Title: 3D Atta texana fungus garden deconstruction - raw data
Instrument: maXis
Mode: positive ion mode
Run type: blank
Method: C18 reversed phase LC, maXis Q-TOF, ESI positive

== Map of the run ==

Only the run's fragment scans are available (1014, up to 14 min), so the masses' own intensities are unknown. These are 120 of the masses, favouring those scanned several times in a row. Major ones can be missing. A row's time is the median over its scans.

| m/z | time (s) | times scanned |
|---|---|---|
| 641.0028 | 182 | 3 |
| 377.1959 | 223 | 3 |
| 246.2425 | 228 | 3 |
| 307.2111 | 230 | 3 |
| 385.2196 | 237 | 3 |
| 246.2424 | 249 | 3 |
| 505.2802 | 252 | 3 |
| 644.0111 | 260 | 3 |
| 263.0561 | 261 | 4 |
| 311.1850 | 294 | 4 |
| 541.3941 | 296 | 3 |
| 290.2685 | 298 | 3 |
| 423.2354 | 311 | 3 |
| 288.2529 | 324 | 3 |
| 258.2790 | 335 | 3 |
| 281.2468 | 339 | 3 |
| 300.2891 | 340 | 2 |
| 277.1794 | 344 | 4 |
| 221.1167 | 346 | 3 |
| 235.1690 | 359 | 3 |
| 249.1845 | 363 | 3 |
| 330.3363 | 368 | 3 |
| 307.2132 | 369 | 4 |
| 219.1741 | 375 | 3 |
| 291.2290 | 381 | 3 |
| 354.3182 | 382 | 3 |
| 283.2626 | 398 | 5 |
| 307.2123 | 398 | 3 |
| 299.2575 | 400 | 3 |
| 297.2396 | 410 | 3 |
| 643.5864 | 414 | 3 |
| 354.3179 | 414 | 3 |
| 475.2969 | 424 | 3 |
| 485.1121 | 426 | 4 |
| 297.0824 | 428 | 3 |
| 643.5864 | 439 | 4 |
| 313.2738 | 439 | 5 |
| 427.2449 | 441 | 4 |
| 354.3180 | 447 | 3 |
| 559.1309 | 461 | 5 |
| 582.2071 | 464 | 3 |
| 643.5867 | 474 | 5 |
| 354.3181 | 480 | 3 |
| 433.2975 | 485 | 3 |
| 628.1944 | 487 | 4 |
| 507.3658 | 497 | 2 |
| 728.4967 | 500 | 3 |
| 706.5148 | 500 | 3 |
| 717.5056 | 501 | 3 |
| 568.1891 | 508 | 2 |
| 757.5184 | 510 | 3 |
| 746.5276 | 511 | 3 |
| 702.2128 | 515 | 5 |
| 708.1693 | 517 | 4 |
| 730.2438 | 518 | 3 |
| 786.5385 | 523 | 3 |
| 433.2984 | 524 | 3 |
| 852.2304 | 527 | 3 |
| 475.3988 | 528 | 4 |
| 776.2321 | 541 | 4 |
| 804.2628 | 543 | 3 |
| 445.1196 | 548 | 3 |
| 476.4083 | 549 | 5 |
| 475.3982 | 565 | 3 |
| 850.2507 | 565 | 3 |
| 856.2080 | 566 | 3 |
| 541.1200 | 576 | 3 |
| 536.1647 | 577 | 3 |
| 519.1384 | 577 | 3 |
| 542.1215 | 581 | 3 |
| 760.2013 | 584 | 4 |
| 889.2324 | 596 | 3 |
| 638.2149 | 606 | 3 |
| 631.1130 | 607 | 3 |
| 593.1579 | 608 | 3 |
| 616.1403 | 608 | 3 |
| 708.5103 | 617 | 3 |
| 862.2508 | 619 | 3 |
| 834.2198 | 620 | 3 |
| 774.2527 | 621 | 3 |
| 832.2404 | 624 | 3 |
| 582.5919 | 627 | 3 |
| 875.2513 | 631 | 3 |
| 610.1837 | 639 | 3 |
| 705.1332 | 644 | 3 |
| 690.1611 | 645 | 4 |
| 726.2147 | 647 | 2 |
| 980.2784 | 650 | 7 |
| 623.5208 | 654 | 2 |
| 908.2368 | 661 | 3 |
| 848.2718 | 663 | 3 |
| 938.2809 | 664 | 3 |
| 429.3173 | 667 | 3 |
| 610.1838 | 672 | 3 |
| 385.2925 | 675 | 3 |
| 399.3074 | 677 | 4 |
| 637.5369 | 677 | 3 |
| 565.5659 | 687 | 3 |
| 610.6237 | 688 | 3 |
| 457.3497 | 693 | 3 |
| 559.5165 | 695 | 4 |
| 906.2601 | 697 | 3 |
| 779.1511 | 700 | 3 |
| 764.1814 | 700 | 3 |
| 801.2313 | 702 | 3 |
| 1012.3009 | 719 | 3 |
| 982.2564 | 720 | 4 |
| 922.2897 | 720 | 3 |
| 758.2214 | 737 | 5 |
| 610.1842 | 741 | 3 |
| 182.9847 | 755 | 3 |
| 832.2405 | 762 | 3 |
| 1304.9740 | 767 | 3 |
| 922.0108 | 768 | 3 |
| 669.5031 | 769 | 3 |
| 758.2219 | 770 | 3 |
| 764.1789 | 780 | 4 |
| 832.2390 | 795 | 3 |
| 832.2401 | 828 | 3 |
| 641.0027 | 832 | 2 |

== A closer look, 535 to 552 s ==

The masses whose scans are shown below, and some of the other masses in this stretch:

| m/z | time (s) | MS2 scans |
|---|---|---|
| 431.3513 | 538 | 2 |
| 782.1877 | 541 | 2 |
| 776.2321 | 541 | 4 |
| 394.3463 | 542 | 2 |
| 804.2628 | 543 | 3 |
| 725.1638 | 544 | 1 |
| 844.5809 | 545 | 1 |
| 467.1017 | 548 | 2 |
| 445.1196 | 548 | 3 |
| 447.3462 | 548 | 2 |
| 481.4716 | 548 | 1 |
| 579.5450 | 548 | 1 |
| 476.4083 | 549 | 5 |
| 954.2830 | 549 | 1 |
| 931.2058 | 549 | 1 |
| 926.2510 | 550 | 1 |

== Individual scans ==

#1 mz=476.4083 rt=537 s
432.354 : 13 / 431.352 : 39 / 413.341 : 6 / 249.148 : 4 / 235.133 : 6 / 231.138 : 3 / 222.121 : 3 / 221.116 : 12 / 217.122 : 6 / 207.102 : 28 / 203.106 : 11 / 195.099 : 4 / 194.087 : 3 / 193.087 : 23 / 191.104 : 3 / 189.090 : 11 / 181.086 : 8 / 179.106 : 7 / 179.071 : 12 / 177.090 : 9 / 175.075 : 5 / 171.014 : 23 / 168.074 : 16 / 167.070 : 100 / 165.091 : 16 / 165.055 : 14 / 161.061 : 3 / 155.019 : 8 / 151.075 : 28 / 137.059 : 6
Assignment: Best ion formula, uncertain: C30H54NO3+. A better scan would help confirm this.

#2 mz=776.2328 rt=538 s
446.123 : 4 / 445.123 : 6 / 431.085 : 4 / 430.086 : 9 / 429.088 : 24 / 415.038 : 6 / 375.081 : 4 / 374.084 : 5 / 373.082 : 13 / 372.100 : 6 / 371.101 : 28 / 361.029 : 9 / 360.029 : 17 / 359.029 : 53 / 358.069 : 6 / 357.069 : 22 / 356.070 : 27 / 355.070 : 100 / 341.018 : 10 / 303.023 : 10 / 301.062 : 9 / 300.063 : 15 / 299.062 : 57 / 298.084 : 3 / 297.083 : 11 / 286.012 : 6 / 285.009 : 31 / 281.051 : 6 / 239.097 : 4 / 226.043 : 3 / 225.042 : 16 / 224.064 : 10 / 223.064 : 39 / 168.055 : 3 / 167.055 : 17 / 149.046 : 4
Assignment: Likely siloxane background ion.

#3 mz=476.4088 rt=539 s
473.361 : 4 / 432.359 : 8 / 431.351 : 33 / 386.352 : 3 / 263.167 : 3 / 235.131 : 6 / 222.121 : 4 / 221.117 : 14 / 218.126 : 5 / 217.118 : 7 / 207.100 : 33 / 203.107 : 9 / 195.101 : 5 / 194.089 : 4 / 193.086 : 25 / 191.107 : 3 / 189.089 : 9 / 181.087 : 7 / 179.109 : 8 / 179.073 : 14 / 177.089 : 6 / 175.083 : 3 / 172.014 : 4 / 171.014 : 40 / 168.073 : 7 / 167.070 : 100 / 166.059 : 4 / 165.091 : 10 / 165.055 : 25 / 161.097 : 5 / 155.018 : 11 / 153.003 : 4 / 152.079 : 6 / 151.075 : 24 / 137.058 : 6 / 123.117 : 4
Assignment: Best ion formula, uncertain: C30H54NO3+. A better scan would help confirm this.

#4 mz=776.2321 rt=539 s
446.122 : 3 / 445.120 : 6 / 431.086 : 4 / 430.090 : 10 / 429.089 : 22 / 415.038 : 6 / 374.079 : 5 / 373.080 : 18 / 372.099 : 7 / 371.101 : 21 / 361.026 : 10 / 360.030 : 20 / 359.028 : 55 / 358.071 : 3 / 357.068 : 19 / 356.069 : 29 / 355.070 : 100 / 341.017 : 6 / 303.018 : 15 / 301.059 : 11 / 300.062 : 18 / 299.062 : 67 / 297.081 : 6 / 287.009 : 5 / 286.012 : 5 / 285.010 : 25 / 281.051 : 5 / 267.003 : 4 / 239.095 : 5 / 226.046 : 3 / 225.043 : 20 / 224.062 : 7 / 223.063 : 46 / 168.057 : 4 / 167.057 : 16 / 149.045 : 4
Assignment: Likely siloxane background ion.

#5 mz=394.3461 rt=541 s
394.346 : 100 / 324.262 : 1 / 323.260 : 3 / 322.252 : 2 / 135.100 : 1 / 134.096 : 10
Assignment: [M+H]+ of C28H43N, probably DODPA, CC(C)(C)CC(C)(C)c1ccc(Nc2ccc(C(C)(C)CC(C)(C)C)cc2)cc1. Likely class: Benzene and substituted derivatives.
Structure candidates for C28H43N [M+H]+, most likely first: 71% DODPA, CC(C)(C)CC(C)(C)c1ccc(Nc2ccc(C(C)(C)CC(C)(C)C)cc2)cc1; 12% CCCCCC(C)(C)c1ccc(Nc2ccc(C(C)(C)CCCCC)cc2)cc1; 4% CCC(C)(C)C(C)(C)c1ccc(Nc2ccc(C(C)(C)C(C)(C)CC)cc2)cc1; 13% none of these

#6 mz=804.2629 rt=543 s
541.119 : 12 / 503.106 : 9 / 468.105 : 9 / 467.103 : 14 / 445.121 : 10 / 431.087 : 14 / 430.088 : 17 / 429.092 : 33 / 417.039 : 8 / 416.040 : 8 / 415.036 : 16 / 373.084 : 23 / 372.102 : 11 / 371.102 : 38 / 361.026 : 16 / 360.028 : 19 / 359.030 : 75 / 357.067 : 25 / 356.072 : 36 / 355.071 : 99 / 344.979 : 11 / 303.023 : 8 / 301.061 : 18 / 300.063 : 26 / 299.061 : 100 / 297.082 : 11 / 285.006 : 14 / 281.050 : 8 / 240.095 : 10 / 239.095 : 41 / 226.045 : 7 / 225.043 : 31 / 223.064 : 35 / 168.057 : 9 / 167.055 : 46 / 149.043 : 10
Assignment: Likely siloxane background ion.

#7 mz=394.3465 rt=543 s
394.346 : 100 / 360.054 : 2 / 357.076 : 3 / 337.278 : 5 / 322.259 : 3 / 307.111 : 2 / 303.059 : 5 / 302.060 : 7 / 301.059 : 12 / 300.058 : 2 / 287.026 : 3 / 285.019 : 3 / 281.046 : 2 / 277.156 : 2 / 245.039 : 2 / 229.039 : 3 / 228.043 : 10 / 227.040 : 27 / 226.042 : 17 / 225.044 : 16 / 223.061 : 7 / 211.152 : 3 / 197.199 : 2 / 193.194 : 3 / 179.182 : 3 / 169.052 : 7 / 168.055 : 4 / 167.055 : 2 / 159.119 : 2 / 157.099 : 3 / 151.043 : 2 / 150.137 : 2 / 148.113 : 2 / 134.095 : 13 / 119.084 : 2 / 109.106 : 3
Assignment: The ion is C28H44N+. A better scan would help confirm this.

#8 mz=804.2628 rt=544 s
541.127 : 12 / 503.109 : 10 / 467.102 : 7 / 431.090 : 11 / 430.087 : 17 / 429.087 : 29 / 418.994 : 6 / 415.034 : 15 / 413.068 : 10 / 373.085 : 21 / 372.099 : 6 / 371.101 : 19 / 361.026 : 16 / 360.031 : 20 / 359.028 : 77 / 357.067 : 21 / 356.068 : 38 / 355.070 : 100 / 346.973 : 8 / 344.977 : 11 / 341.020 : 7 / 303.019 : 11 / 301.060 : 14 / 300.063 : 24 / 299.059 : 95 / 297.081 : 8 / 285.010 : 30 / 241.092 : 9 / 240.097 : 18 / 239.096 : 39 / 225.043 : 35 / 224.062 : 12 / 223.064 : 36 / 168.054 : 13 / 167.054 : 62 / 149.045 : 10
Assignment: Likely siloxane background ion.

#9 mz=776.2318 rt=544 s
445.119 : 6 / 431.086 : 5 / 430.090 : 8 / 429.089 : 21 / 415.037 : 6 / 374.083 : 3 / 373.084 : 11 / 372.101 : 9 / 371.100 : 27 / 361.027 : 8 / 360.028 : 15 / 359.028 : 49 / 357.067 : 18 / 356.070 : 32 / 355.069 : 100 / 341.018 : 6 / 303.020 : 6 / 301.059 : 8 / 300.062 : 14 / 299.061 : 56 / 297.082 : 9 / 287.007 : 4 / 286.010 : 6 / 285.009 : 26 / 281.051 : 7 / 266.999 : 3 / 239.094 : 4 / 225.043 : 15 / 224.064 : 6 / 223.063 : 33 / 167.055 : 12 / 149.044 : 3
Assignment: Likely siloxane background ion.

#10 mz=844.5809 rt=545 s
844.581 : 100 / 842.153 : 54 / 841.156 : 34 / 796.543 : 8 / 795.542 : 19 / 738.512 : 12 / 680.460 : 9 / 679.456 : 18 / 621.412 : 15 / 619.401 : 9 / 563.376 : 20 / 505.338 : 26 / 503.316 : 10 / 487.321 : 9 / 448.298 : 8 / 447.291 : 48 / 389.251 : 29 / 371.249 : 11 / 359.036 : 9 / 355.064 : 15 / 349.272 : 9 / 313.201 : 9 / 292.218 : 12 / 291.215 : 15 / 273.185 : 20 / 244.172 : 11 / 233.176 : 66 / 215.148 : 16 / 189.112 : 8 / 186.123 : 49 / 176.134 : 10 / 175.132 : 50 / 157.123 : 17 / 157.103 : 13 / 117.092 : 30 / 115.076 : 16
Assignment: Fragments with one fitting formula: 117.092 C6H13O2+, 115.076 C6H11O2+.

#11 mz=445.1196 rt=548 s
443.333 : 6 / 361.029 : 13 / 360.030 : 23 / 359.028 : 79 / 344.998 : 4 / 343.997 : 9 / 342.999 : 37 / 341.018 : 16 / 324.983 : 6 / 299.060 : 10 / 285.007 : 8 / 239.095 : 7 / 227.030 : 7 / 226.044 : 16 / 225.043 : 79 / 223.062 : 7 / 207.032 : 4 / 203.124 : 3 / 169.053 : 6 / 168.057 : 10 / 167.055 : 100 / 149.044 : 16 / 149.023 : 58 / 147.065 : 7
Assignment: Likely siloxane background ion.

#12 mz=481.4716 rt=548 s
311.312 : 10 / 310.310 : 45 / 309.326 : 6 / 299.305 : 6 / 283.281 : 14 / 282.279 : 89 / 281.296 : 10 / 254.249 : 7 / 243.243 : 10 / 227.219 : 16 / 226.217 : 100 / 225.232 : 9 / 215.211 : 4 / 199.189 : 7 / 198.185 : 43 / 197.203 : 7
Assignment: Likely formula C30H60N2O2 ([M+H]+, ion C30H61N2O2+).
Structure candidates for C30H60N2O2 [M+H]+, most likely first: 18% CCCCCCCCCCCCCCCC(=O)NCCNC(=O)CCCCCCCCCCC (in silico); 82% none of these

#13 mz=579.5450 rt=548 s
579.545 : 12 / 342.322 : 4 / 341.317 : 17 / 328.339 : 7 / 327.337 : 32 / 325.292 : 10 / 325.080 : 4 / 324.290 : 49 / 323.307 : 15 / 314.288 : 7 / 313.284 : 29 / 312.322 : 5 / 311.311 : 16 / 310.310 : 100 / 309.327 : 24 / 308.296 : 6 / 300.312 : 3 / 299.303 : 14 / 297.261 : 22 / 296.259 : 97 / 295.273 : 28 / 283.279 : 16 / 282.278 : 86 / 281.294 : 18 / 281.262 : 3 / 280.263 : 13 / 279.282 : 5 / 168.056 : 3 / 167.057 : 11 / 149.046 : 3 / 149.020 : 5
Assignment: Likely formula C36H70N2O3 ([M+H]+, ion C36H71N2O3+).
Structure candidates for C36H70N2O3 [M+H]+, most likely first: 13% CCCCCCCCCCCCCCCC(=O)NCCN(C(C)=O)C(=O)CCCCCCCCCCCCCCC (in silico); 3% CCCCCCCCCCCCCCCC(=O)N(CCNC(C)=O)C(=O)CCCCCCCCCCCCCCC (in silico); 84% none of these

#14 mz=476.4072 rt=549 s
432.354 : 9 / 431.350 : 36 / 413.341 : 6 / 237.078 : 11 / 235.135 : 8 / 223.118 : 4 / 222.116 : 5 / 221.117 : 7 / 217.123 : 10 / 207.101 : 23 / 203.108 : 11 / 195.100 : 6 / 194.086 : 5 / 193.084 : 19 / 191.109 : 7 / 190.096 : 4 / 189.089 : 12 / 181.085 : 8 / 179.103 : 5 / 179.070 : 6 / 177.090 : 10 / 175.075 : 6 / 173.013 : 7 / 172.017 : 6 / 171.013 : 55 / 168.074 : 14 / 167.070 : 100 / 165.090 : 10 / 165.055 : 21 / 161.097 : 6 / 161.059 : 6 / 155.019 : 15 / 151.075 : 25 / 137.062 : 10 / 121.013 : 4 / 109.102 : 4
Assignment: Best ion formula, uncertain: C30H54NO3+. A better scan would help confirm this.

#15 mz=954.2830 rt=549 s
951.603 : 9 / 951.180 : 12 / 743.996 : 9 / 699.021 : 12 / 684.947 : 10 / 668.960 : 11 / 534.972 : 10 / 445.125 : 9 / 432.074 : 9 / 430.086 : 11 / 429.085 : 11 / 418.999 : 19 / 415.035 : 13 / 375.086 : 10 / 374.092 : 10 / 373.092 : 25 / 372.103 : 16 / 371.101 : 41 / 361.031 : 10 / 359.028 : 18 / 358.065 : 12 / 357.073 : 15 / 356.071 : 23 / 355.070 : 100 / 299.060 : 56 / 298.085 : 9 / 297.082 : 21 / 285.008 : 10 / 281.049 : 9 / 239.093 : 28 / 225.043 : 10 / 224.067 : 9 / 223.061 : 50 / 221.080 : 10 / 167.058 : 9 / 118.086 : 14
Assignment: Likely siloxane background ion.

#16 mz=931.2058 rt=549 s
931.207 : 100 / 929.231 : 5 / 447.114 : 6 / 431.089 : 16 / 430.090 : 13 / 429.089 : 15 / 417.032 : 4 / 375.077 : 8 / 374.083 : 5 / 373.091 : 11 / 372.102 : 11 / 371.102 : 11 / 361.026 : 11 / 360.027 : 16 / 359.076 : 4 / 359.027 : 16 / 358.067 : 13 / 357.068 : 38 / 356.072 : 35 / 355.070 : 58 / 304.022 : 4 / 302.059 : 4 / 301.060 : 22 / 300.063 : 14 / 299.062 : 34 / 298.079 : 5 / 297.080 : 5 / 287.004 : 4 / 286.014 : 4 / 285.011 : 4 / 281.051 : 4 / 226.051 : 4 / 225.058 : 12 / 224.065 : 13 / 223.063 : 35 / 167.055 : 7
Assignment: Likely siloxane background ion.

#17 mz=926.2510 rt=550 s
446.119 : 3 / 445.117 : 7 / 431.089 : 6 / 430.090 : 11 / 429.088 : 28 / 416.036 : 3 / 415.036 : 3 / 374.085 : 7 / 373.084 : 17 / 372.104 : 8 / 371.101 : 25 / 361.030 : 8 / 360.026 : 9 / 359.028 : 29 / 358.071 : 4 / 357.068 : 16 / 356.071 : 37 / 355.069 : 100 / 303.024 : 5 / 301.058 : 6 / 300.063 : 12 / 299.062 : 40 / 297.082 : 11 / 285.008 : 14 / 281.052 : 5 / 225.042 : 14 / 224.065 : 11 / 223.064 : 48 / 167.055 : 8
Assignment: Likely siloxane background ion.

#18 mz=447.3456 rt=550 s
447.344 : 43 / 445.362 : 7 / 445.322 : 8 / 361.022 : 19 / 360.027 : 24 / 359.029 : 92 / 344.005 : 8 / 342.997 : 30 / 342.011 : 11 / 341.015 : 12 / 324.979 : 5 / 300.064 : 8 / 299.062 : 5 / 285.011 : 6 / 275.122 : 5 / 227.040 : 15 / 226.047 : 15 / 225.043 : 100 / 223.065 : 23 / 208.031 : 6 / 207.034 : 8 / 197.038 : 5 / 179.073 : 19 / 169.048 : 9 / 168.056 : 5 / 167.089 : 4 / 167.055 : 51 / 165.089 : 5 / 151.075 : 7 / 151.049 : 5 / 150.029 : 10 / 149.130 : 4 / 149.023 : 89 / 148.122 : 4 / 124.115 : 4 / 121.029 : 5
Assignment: Likely siloxane background ion.

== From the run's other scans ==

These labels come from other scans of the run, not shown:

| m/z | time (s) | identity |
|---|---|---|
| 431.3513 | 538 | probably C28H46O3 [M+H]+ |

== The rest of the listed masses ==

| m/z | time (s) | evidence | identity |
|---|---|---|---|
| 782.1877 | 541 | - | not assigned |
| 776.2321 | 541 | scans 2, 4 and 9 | probably a siloxane background ion |
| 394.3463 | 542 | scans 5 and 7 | likely DODPA, C28H43N [M+H]+, usually a lab contaminant |
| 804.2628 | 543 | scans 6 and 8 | probably a siloxane background ion |
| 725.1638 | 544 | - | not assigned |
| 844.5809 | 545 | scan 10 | not assigned |
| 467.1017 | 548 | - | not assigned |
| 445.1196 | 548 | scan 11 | probably a siloxane background ion |
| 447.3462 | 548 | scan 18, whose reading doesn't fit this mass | not assigned |
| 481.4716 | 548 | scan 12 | probably C30H60N2O2 [M+H]+ |
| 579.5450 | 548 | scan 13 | probably C36H70N2O3 [M+H]+ |
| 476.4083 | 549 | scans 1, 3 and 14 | tentatively C30H54NO3+ |
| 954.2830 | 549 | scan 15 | probably a siloxane background ion |
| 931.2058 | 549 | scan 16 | probably a siloxane background ion |
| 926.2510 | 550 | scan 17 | probably a siloxane background ion |